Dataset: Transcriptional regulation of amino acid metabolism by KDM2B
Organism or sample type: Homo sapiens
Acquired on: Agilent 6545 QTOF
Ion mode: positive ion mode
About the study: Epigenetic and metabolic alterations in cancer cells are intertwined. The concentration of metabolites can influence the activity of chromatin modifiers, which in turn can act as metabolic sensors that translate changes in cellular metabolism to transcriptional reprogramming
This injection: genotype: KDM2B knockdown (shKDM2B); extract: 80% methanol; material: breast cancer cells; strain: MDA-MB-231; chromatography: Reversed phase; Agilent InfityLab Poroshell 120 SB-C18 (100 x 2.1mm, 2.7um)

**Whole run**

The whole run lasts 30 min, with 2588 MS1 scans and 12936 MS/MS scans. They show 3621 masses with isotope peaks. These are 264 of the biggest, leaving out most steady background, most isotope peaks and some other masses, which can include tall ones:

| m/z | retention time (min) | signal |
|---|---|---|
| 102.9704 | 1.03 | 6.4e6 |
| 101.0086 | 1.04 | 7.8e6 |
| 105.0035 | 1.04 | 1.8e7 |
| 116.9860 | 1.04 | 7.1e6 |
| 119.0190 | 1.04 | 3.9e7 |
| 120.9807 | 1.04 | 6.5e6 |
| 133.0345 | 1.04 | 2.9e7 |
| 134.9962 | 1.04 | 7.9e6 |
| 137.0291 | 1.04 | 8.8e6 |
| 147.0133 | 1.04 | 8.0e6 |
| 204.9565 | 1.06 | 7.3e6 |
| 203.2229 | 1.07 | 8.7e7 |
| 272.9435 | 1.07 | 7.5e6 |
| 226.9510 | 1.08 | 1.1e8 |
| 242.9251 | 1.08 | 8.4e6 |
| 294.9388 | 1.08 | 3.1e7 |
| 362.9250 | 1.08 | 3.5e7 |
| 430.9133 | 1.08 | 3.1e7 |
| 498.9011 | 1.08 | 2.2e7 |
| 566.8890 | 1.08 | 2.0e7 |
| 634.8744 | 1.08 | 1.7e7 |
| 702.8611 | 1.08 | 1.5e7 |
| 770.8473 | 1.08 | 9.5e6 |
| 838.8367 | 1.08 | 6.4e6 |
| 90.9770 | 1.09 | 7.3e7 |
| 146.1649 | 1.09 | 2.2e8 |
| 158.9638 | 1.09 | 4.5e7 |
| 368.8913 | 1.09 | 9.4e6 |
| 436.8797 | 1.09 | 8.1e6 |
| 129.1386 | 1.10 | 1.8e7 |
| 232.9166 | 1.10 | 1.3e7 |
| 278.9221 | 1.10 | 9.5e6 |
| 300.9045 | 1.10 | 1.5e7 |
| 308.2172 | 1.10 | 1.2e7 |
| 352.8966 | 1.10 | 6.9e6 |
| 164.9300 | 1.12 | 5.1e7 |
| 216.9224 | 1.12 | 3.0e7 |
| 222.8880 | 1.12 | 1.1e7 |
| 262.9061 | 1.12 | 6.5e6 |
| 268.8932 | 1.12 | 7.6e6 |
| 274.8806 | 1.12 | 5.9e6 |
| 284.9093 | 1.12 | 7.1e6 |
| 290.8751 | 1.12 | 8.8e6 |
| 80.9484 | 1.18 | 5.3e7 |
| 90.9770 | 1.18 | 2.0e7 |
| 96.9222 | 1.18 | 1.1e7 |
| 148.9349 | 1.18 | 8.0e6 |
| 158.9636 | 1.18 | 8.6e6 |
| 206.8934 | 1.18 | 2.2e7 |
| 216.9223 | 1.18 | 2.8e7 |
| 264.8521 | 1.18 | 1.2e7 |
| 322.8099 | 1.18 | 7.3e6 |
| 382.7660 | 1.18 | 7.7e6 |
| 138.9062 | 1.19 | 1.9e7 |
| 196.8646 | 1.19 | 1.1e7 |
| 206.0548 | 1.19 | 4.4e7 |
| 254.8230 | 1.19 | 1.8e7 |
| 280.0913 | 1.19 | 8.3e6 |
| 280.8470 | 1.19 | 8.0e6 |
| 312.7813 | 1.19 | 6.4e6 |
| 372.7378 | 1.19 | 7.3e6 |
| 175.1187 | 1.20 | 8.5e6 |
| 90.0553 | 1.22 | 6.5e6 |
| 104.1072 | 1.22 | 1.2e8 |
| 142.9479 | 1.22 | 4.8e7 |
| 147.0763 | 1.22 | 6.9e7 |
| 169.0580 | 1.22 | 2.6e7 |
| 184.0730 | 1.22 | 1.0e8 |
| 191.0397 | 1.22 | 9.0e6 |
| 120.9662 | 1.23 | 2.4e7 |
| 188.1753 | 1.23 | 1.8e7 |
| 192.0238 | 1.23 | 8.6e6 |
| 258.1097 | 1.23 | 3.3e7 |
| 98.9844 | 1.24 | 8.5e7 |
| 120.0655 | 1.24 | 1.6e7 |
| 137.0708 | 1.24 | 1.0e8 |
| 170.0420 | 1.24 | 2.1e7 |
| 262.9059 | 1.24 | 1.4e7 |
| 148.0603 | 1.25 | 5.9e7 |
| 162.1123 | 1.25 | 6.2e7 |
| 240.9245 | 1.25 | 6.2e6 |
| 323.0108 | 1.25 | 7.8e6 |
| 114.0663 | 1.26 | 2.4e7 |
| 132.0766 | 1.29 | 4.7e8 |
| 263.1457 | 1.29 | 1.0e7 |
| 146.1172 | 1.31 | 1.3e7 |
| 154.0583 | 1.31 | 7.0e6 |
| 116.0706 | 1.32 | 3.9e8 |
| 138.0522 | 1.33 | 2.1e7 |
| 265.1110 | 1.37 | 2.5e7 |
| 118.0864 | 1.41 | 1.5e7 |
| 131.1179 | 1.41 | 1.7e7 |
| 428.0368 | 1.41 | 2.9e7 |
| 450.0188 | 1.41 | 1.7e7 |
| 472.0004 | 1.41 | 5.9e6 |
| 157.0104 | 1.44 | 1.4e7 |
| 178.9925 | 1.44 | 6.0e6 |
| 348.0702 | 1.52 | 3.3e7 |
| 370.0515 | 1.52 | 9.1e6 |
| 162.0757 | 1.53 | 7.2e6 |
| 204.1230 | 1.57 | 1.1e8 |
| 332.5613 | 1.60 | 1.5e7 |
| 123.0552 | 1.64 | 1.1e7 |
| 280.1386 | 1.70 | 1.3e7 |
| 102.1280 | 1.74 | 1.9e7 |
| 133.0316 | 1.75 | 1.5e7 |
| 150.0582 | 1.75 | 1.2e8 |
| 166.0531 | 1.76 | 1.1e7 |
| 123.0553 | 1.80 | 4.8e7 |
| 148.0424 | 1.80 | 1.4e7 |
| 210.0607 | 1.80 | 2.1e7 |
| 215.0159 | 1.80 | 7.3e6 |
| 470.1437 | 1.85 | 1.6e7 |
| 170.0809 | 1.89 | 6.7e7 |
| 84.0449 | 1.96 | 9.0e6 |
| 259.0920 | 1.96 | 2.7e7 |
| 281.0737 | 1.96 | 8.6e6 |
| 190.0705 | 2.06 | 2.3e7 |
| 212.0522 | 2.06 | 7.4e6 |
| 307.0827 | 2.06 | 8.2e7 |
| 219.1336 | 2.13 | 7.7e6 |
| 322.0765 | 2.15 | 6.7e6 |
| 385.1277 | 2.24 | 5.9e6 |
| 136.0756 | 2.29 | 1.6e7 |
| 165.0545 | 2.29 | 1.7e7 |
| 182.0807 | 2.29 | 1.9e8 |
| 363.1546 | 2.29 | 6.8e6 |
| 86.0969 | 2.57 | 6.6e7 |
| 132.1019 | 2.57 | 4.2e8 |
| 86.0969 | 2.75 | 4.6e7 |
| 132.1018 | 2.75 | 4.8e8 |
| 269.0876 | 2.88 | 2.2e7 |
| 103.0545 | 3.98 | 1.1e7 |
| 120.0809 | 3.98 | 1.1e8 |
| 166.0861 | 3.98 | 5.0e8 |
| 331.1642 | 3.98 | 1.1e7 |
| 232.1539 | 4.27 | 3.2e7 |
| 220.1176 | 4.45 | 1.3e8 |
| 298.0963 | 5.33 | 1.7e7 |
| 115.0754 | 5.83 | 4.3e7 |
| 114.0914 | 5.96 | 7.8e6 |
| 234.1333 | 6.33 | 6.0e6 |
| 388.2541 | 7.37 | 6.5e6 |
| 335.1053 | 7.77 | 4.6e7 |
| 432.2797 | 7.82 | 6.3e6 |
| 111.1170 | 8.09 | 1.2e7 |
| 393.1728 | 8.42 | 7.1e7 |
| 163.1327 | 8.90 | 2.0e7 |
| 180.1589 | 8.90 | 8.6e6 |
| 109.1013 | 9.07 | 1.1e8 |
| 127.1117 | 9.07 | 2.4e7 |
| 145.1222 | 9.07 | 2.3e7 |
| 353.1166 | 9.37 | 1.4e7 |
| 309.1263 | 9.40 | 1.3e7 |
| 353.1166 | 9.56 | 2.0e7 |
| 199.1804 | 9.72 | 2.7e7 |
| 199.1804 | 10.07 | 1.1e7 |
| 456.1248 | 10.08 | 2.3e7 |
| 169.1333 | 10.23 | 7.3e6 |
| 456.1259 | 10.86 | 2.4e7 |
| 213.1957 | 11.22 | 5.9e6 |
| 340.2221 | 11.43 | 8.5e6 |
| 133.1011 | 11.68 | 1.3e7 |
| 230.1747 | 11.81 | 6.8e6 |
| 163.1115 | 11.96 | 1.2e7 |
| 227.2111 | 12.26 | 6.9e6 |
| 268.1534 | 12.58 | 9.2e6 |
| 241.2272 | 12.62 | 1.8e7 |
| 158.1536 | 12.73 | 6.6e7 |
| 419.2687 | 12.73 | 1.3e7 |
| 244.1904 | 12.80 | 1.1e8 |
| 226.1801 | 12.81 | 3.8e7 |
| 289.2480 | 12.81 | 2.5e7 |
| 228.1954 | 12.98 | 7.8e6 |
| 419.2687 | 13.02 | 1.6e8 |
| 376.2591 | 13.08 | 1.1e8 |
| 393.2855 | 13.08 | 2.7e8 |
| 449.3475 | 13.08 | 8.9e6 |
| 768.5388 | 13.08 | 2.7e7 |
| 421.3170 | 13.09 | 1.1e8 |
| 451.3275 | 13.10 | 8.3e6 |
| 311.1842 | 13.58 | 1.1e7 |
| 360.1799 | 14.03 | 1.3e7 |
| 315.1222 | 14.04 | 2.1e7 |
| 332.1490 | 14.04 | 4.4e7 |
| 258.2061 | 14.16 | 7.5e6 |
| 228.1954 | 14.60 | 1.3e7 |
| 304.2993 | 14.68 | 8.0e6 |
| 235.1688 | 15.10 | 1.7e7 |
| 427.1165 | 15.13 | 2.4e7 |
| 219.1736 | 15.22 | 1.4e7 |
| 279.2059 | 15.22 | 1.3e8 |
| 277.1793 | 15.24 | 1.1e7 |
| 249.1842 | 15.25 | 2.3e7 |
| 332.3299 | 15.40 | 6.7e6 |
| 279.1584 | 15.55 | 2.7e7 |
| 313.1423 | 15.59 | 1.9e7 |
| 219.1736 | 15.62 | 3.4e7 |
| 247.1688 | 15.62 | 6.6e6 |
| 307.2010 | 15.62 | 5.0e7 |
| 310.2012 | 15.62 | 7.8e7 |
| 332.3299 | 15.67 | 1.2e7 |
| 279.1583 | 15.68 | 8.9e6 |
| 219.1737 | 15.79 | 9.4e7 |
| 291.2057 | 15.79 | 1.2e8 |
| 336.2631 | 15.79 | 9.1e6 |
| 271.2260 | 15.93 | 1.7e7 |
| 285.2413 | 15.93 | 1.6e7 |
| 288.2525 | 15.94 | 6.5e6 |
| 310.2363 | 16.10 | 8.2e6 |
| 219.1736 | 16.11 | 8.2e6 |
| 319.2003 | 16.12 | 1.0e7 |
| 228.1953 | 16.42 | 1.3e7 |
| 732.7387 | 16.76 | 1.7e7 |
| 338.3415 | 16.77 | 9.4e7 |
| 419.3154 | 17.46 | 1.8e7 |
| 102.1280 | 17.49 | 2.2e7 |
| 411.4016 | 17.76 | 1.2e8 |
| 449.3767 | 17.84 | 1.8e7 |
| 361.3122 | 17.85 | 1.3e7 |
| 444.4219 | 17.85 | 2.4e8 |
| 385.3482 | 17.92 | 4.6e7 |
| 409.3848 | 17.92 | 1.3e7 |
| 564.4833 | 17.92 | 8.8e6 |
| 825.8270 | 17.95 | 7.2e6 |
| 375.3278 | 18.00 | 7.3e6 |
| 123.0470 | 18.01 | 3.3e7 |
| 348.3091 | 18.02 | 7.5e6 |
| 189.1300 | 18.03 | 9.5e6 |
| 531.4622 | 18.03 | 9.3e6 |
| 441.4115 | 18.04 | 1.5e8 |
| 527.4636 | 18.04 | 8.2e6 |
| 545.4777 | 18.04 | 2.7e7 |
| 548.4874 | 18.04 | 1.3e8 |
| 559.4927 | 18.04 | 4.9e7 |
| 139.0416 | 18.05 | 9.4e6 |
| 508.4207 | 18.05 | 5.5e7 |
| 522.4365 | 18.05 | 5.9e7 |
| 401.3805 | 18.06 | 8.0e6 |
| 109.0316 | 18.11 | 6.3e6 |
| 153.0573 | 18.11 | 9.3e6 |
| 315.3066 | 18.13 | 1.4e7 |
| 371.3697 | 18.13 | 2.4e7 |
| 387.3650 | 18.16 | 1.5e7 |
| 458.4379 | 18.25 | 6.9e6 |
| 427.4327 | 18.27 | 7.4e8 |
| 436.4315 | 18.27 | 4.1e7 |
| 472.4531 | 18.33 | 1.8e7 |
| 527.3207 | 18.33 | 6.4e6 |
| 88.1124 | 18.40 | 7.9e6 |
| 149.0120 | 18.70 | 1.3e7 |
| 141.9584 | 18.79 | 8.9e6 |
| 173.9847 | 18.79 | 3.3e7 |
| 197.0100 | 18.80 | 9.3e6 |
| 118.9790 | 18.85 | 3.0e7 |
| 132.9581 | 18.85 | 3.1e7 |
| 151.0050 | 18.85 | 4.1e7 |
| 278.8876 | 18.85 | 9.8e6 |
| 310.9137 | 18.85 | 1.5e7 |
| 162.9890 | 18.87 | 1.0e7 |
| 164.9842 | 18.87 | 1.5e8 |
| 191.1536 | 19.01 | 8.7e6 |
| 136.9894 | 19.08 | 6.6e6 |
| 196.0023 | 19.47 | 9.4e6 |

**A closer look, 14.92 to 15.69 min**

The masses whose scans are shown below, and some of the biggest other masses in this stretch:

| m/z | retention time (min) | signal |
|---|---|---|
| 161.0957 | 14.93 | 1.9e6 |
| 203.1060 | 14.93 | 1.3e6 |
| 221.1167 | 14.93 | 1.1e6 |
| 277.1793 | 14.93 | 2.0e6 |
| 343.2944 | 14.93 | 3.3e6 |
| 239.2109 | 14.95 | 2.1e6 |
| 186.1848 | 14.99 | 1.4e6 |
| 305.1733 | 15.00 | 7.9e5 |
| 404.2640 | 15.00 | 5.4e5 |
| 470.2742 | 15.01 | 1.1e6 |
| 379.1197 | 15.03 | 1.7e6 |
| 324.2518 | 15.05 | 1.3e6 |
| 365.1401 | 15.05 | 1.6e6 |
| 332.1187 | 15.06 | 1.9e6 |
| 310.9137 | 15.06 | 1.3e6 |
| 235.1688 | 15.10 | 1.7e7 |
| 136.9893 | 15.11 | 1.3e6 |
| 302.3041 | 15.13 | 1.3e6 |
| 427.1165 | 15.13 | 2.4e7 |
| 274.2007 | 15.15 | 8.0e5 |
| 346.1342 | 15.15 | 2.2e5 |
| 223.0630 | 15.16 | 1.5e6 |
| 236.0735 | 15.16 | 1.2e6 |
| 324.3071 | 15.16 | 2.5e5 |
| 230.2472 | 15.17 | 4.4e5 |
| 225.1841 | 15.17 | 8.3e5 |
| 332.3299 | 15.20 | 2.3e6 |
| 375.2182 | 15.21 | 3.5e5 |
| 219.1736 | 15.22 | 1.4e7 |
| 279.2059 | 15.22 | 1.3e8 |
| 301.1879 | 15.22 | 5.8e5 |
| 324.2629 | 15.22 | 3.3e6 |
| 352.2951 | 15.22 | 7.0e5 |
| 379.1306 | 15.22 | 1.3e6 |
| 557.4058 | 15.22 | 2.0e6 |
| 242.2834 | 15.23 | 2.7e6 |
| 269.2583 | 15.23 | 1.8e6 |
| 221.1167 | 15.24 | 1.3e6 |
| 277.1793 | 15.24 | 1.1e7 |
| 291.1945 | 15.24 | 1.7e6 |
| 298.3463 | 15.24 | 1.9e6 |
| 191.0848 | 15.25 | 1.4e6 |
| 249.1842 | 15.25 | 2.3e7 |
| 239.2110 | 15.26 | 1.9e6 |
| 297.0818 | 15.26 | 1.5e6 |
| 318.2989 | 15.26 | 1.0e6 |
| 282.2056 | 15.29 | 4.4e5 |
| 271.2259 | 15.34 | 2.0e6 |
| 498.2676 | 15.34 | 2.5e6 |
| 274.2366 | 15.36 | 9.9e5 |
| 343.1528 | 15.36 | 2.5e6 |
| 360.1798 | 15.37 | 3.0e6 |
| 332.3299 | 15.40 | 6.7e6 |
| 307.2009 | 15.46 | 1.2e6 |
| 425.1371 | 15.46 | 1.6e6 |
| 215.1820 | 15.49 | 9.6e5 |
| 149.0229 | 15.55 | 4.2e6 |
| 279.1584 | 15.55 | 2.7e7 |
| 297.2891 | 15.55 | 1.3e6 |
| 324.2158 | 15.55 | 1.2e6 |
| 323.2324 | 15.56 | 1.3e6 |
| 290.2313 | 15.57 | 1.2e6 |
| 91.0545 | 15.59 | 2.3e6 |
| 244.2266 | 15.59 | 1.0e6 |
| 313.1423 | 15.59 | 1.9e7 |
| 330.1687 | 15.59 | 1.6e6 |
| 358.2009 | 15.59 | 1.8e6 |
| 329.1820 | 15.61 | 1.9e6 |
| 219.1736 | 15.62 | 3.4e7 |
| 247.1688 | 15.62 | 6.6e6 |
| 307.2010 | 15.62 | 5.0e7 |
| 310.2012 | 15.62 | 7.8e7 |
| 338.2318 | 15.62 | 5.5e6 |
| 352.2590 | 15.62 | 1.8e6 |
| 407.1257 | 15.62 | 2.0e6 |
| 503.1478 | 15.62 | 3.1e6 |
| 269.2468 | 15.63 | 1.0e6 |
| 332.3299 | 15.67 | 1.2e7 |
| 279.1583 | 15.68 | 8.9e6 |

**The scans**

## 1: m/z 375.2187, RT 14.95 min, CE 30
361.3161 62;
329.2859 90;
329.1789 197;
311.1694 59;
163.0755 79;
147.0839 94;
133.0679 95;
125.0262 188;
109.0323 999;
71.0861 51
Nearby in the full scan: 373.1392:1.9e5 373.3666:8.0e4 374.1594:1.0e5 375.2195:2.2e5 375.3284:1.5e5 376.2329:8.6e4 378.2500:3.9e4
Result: Precursor loses C2H6O to 329.1789. Fragments with one fitting formula: 71.0861 C5H11+. Tentative formulas, best first: C19H35O5S+ 0.09.

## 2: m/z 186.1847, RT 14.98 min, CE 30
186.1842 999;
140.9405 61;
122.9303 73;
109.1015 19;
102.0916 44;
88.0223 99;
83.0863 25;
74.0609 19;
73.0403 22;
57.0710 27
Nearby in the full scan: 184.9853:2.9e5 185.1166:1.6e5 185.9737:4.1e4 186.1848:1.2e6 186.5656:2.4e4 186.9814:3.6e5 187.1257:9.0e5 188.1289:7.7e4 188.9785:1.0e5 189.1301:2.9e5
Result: Fragments with one fitting formula: 102.0916 C5H12NO+, 83.0863 C6H11+, 74.0609 C3H8NO+.

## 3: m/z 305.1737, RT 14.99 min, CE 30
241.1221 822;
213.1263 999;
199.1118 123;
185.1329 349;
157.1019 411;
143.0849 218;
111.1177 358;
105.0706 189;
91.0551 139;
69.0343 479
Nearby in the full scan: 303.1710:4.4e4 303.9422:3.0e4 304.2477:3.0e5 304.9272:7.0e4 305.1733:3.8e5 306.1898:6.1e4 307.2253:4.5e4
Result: Composition C18H25O4+; not identified further. Confidence 0.99.

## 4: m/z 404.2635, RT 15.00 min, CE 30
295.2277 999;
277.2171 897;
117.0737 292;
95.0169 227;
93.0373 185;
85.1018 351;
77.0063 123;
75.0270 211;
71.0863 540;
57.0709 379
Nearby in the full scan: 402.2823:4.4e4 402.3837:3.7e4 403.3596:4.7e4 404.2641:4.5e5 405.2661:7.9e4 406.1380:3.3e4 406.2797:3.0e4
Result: Fragments with one fitting formula: 85.1018 C6H13+, 71.0863 C5H11+. Tentative formulas, best first: C20H38NO7+ 0.56.

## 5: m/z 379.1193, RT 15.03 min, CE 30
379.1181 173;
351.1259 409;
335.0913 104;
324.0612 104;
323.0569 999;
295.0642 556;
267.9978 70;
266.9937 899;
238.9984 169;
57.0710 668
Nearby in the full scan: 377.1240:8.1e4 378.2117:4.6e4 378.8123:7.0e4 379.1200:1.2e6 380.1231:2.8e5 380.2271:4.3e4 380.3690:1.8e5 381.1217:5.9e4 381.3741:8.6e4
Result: Precursor loses CO to 351.1259.

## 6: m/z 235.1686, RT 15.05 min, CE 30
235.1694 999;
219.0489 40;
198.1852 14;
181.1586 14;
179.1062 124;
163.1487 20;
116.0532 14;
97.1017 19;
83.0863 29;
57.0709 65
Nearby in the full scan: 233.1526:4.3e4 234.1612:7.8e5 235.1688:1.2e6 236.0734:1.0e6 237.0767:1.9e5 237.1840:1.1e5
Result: Precursor loses C4H8 to 179.1062. Fragments with one fitting formula: 163.1487 C12H19+, 97.1017 C7H13+, 83.0863 C6H11+.

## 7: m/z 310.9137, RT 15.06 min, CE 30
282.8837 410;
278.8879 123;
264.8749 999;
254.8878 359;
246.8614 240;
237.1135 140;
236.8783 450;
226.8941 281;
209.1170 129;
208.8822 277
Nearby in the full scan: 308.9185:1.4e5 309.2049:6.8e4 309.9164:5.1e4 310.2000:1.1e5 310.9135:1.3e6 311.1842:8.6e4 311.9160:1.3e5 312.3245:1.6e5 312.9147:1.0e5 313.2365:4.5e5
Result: Reads as inorganic or metal-containing ion. Confidence 0.80.

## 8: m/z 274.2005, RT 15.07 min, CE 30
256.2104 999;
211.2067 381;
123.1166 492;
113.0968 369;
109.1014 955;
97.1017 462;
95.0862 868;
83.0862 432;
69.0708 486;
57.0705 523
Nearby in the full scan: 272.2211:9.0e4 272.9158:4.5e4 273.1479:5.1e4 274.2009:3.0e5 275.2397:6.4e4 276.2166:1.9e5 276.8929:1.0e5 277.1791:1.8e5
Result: Likely formula C14H24O4 ([M+NH4]+, ion C14H28NO4+). Confidence 0.84.

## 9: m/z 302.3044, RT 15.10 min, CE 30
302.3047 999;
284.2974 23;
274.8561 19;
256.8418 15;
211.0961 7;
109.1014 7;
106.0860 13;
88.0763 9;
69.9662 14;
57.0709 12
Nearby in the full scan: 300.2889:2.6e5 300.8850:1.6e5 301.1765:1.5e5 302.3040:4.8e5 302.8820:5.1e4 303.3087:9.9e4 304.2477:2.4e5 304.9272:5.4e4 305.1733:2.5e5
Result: Composition C18H40NO2+; not identified further.

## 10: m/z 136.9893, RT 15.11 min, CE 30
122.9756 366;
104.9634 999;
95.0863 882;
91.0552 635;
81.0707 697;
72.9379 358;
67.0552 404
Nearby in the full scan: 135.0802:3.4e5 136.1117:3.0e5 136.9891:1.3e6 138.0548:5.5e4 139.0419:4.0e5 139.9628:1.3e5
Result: Likely iron adduct ion: FeC2H9O3+. Confidence 0.95.

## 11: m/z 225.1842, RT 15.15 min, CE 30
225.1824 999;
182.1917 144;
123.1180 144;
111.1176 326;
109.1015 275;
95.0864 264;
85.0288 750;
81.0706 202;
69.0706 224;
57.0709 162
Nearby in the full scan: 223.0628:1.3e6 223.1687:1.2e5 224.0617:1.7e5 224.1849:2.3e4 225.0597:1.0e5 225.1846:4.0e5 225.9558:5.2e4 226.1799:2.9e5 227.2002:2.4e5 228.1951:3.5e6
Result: Fragments with one fitting formula: 111.1176 C8H15+, 109.1015 C8H13+, 95.0864 C7H11+, 85.0288 C4H5O2+, 69.0706 C5H9+. Tentative formulas, best first: C14H25O2+ 0.92.

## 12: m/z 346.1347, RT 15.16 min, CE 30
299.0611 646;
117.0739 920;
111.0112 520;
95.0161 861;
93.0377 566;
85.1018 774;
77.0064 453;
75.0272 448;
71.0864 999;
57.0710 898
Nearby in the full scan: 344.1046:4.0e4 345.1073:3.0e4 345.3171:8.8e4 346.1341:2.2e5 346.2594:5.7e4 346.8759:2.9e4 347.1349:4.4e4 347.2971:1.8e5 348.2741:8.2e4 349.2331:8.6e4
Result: Fragments with one fitting formula: 85.1018 C6H13+, 71.0864 C5H11+.

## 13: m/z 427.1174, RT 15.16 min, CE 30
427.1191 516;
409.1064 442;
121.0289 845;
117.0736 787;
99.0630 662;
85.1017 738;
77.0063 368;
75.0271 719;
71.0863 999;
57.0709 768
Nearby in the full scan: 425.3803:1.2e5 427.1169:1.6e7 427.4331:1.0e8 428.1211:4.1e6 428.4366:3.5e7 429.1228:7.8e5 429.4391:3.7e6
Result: Fragments with one fitting formula: 85.1017 C6H13+, 71.0863 C5H11+. Tentative formulas, best first: C21H24NaO6S+ 0.15; C18H23N2O8S+ 0.10. The spectrum may be mixed.

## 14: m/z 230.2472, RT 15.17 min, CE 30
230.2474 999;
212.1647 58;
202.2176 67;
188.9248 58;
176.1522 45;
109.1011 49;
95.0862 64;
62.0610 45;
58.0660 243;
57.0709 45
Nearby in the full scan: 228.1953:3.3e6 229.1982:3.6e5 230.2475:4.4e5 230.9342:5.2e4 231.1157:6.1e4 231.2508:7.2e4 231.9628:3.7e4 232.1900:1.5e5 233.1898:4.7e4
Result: Precursor loses C2H4 to 202.2176. Tentative composition C14H32NO+. Confidence 0.86.

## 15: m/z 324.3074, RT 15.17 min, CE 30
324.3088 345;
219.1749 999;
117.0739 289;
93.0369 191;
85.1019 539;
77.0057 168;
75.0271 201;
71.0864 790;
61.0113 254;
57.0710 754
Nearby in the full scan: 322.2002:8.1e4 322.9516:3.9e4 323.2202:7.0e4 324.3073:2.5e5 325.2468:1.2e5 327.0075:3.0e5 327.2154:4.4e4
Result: Fragments with one fitting formula: 85.1019 C6H13+, 71.0864 C5H11+.

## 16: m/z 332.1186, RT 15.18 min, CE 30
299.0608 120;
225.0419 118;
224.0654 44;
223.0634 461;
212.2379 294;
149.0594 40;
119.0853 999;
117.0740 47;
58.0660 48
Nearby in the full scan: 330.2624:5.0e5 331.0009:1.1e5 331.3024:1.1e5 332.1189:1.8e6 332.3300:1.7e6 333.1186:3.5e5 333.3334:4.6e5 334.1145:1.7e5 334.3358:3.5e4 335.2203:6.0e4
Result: Reads as siloxane background ion. Confidence 0.95.

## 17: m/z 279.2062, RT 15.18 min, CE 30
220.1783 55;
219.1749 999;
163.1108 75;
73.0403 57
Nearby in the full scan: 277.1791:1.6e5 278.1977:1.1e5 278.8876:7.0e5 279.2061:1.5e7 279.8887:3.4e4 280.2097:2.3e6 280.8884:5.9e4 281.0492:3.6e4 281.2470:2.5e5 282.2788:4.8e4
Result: Likely formula C16H26N2O2 ([M+H]+, ion C16H27N2O2+). Confidence 0.78.
Possible structures for C16H26N2O2 [M+H]+ (probability):
  CN(Cc1cc(C(C)(C)C)c(O)c(C(C)(C)C)c1)N=O (in silico), p=0.14
  (3,5-ditert-butyl-4-hydroxyphenyl)methylurea, CC(C)(C)c1cc(CNC(N)=O)cc(C(C)(C)C)c1O, p=0.11
  not listed, p=0.75

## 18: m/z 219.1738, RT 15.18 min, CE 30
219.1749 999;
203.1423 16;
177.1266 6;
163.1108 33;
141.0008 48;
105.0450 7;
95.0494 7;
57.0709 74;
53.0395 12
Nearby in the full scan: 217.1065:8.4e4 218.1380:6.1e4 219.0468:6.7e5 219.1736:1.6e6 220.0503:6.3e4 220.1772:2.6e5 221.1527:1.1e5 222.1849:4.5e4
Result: Composition C15H23O+; not identified further. This scan alone may not settle the call.

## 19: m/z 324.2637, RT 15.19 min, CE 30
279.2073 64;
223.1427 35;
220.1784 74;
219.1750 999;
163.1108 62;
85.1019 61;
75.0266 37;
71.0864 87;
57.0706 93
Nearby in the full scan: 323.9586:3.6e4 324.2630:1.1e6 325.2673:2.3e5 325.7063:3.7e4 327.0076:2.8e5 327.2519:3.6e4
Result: Tentative composition C18H34N3O2+. Confidence 0.69.

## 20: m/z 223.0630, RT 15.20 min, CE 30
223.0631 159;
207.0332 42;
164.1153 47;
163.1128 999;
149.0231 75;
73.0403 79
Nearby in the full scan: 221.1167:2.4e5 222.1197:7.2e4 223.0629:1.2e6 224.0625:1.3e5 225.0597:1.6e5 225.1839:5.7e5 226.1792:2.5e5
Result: No confident match or formula.

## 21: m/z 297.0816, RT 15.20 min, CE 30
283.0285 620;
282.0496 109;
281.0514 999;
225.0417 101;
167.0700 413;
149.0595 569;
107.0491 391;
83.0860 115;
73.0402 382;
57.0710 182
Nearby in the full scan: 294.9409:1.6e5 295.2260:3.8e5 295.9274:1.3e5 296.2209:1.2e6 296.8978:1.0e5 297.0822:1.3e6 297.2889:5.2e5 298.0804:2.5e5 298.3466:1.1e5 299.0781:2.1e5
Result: Fragments with one fitting formula: 83.0860 C6H11+, 73.0402 C2H5N2O+.

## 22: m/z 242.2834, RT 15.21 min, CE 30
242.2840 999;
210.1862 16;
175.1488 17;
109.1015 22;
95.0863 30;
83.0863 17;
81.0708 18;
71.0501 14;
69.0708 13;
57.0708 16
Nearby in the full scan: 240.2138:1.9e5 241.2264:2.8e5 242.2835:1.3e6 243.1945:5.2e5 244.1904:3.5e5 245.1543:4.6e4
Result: Tentative composition C16H36N+. The call may need more than this one scan.

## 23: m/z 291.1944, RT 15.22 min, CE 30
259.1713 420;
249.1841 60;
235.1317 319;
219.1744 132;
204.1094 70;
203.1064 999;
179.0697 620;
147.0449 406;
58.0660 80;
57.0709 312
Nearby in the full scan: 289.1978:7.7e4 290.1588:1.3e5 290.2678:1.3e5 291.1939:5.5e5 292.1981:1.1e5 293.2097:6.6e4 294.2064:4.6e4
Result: Fragments with one fitting formula: 58.0660 C3H8N+.

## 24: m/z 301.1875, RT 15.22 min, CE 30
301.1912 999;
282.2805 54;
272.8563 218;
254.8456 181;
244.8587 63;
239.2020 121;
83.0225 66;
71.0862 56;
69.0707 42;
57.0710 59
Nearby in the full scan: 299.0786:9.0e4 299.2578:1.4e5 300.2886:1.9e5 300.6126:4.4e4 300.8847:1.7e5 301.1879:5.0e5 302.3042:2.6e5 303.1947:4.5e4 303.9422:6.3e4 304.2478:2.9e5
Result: Appears at about the same time as scan 17, and the two masses fit one molecule, C16H26N2O2, as [M+H]+ there and [M+Na]+ here. So this ion is probably C16H26N2NaO2+.

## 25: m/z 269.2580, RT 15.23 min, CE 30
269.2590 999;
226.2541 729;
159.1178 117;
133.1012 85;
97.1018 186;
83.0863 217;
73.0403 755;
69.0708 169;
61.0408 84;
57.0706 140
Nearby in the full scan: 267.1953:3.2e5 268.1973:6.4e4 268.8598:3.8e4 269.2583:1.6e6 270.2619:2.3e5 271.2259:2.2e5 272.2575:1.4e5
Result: Precursor loses HNCO to 226.2541. Likely formula C16H32N2O ([M+H]+, ion C16H33N2O+). This scan alone may not settle the call. Confidence 0.74.

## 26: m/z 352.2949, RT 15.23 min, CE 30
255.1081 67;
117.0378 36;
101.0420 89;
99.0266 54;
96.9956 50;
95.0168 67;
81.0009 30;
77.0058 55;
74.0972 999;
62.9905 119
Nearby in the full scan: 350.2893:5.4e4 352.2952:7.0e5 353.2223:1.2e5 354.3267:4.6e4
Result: Fragments with one fitting formula: 74.0972 C4H12N+. Tentative formulas, best first: C20H38N3O2+ 0.10.

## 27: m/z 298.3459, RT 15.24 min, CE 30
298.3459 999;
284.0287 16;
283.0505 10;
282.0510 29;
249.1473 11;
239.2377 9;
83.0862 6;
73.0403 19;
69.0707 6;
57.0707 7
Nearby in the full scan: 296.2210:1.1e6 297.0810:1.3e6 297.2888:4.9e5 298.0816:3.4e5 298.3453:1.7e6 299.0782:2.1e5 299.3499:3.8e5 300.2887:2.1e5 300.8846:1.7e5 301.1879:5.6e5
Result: Fragments with one fitting formula: 83.0862 C6H11+, 73.0403 C2H5N2O+, 69.0707 C5H9+, 57.0707 C4H9+.

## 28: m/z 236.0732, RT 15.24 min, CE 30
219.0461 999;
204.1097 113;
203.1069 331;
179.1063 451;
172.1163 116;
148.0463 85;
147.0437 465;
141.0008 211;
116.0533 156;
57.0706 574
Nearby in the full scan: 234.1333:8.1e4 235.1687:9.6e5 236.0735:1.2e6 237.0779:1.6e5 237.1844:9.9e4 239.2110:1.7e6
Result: Composition C12H14NO2S+; not identified further. This ion alone may not settle the call.

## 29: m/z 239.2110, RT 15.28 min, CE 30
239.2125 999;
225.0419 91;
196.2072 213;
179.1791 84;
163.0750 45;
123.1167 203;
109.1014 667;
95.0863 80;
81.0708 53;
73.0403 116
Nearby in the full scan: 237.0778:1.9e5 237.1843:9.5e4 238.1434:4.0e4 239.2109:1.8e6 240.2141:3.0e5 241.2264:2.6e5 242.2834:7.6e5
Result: Formula only (level 4): ion C14H27N2O+; adduct uncertain.

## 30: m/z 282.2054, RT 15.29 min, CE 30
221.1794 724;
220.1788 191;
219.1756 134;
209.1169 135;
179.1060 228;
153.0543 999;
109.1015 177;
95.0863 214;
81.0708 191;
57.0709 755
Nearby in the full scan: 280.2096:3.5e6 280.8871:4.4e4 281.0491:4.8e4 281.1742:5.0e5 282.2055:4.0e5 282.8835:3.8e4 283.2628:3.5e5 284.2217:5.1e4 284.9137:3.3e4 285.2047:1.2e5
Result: Likely formula C16H24O3 ([M+NH4]+, ion C16H28NO3+). Confidence 0.96.

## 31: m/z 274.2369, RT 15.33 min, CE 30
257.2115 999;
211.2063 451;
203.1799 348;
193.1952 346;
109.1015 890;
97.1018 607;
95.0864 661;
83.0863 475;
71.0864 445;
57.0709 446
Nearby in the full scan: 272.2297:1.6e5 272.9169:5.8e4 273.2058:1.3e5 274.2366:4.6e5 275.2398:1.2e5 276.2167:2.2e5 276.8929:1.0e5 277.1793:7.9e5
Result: Composition C15H32NO3+; not identified further. Confidence 0.99.

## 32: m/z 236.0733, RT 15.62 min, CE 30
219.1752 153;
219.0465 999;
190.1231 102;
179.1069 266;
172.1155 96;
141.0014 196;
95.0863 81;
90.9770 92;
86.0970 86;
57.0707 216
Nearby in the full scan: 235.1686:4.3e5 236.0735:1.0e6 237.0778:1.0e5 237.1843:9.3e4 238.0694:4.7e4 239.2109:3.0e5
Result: Tentative composition C12H14NO2S+.

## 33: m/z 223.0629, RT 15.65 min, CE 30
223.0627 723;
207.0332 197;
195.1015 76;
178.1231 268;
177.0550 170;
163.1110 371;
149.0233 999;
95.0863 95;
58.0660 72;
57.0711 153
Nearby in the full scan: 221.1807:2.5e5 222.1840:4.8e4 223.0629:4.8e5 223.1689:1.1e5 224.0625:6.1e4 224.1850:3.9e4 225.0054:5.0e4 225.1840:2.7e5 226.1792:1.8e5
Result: Fragments with one fitting formula: 95.0863 C7H11+, 58.0660 C3H8N+.

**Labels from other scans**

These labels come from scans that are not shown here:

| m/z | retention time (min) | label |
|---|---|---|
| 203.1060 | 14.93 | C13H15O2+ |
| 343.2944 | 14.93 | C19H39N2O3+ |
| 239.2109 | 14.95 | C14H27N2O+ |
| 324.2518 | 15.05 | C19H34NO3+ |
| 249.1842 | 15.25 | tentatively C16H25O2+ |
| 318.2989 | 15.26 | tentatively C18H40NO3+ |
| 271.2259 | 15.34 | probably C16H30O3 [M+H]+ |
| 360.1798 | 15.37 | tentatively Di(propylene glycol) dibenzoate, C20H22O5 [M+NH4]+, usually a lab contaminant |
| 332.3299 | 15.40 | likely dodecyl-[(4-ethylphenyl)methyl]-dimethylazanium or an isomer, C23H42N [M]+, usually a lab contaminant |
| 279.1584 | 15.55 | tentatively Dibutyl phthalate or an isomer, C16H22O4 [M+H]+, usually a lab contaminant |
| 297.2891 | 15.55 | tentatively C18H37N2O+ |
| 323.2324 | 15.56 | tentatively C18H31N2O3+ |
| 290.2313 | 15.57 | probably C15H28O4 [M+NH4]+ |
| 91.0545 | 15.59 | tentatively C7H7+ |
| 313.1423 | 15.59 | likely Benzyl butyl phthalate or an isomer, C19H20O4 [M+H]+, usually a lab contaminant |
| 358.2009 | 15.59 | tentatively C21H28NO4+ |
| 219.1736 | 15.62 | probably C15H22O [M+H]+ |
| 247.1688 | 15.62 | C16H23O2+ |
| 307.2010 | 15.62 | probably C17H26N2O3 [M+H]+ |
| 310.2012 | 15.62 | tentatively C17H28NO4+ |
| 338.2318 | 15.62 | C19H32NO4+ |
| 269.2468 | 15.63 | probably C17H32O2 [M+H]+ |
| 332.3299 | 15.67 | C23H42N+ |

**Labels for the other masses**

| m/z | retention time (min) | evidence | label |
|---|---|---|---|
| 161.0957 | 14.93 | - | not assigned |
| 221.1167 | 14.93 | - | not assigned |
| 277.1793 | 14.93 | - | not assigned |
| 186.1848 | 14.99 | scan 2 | not assigned |
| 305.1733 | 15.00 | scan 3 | C18H25O4+ |
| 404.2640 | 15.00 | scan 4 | not assigned |
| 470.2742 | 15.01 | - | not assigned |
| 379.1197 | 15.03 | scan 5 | not assigned |
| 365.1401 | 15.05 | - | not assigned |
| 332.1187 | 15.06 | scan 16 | probably a siloxane background ion |
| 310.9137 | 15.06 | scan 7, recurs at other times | probably an inorganic or metal-containing ion (perhaps background, or a peak's tail) |
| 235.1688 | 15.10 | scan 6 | not assigned |
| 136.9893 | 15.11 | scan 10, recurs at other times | probably an iron adduct ion (perhaps background, or a peak's tail) |
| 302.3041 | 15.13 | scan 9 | probably C18H40NO2+ |
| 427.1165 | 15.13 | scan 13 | not assigned |
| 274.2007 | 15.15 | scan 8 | probably C14H24O4 [M+NH4]+ |
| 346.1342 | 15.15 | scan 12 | not assigned |
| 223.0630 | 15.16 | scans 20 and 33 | not assigned |
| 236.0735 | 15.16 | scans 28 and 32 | probably C12H14NO2S+ |
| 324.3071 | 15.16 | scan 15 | not assigned |
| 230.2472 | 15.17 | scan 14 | tentatively C14H32NO+ |
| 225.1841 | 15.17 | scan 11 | not assigned |
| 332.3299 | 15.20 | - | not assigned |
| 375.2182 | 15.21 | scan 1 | not assigned |
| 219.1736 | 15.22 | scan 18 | probably C15H23O+ |
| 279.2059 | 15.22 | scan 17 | probably C16H26N2O2 [M+H]+ |
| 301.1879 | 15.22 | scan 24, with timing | probably [M+Na]+ of the molecule that gives 279.2059 (C16H26N2O2) |
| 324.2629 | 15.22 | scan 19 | tentatively C18H34N3O2+ |
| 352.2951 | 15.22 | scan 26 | not assigned |
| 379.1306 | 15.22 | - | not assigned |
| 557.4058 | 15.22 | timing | probably [2M+H]+ of the molecule that gives 279.2059 (C16H26N2O2) |
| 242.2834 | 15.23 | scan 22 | tentatively C16H36N+ |
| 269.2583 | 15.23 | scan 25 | probably C16H32N2O [M+H]+ |
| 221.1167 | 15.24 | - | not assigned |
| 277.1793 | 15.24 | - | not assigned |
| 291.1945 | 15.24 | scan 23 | not assigned |
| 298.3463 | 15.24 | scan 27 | not assigned |
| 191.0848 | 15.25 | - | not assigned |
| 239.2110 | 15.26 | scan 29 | C14H27N2O+ |
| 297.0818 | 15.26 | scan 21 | not assigned |
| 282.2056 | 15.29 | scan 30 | probably C16H24O3 [M+NH4]+ |
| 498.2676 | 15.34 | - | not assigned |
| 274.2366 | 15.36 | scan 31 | C15H32NO3+ |
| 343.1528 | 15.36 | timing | probably [M+H]+ of the molecule that gives 360.1798 (tentatively Di(propylene glycol) dibenzoate), usually a lab contaminant |
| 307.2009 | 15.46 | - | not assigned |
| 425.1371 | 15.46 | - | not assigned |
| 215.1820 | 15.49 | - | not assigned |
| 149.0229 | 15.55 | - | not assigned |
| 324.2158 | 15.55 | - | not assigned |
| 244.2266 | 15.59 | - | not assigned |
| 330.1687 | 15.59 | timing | probably [M+NH4]+ of the molecule that gives 313.1423 (likely Benzyl butyl phthalate or an isomer), usually a lab contaminant |
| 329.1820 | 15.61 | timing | probably [M+Na]+ of the molecule that gives 307.2010 (C17H26N2O3) |
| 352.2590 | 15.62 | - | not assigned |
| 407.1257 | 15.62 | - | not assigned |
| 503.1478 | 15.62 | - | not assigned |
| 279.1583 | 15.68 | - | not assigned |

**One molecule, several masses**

- At 15.22 min, 3 masses probably come from one molecule, C16H26N2O2: 279.2059 [M+H]+, 301.1879 [M+Na]+ and 557.4058 [2M+H]+.
- At 15.37 min, 2 masses probably come from one molecule, tentatively Di(propylene glycol) dibenzoate (C20H22O5), usually a lab contaminant: 360.1798 [M+NH4]+ and 343.1528 [M+H]+.
- At 15.59 min, 2 masses probably come from one molecule, likely Benzyl butyl phthalate or an isomer (C19H20O4), usually a lab contaminant: 313.1423 [M+H]+ and 330.1687 [M+NH4]+.
- At 15.62 min, 2 masses probably come from one molecule, C17H26N2O3: 307.2010 [M+H]+ and 329.1820 [M+Na]+.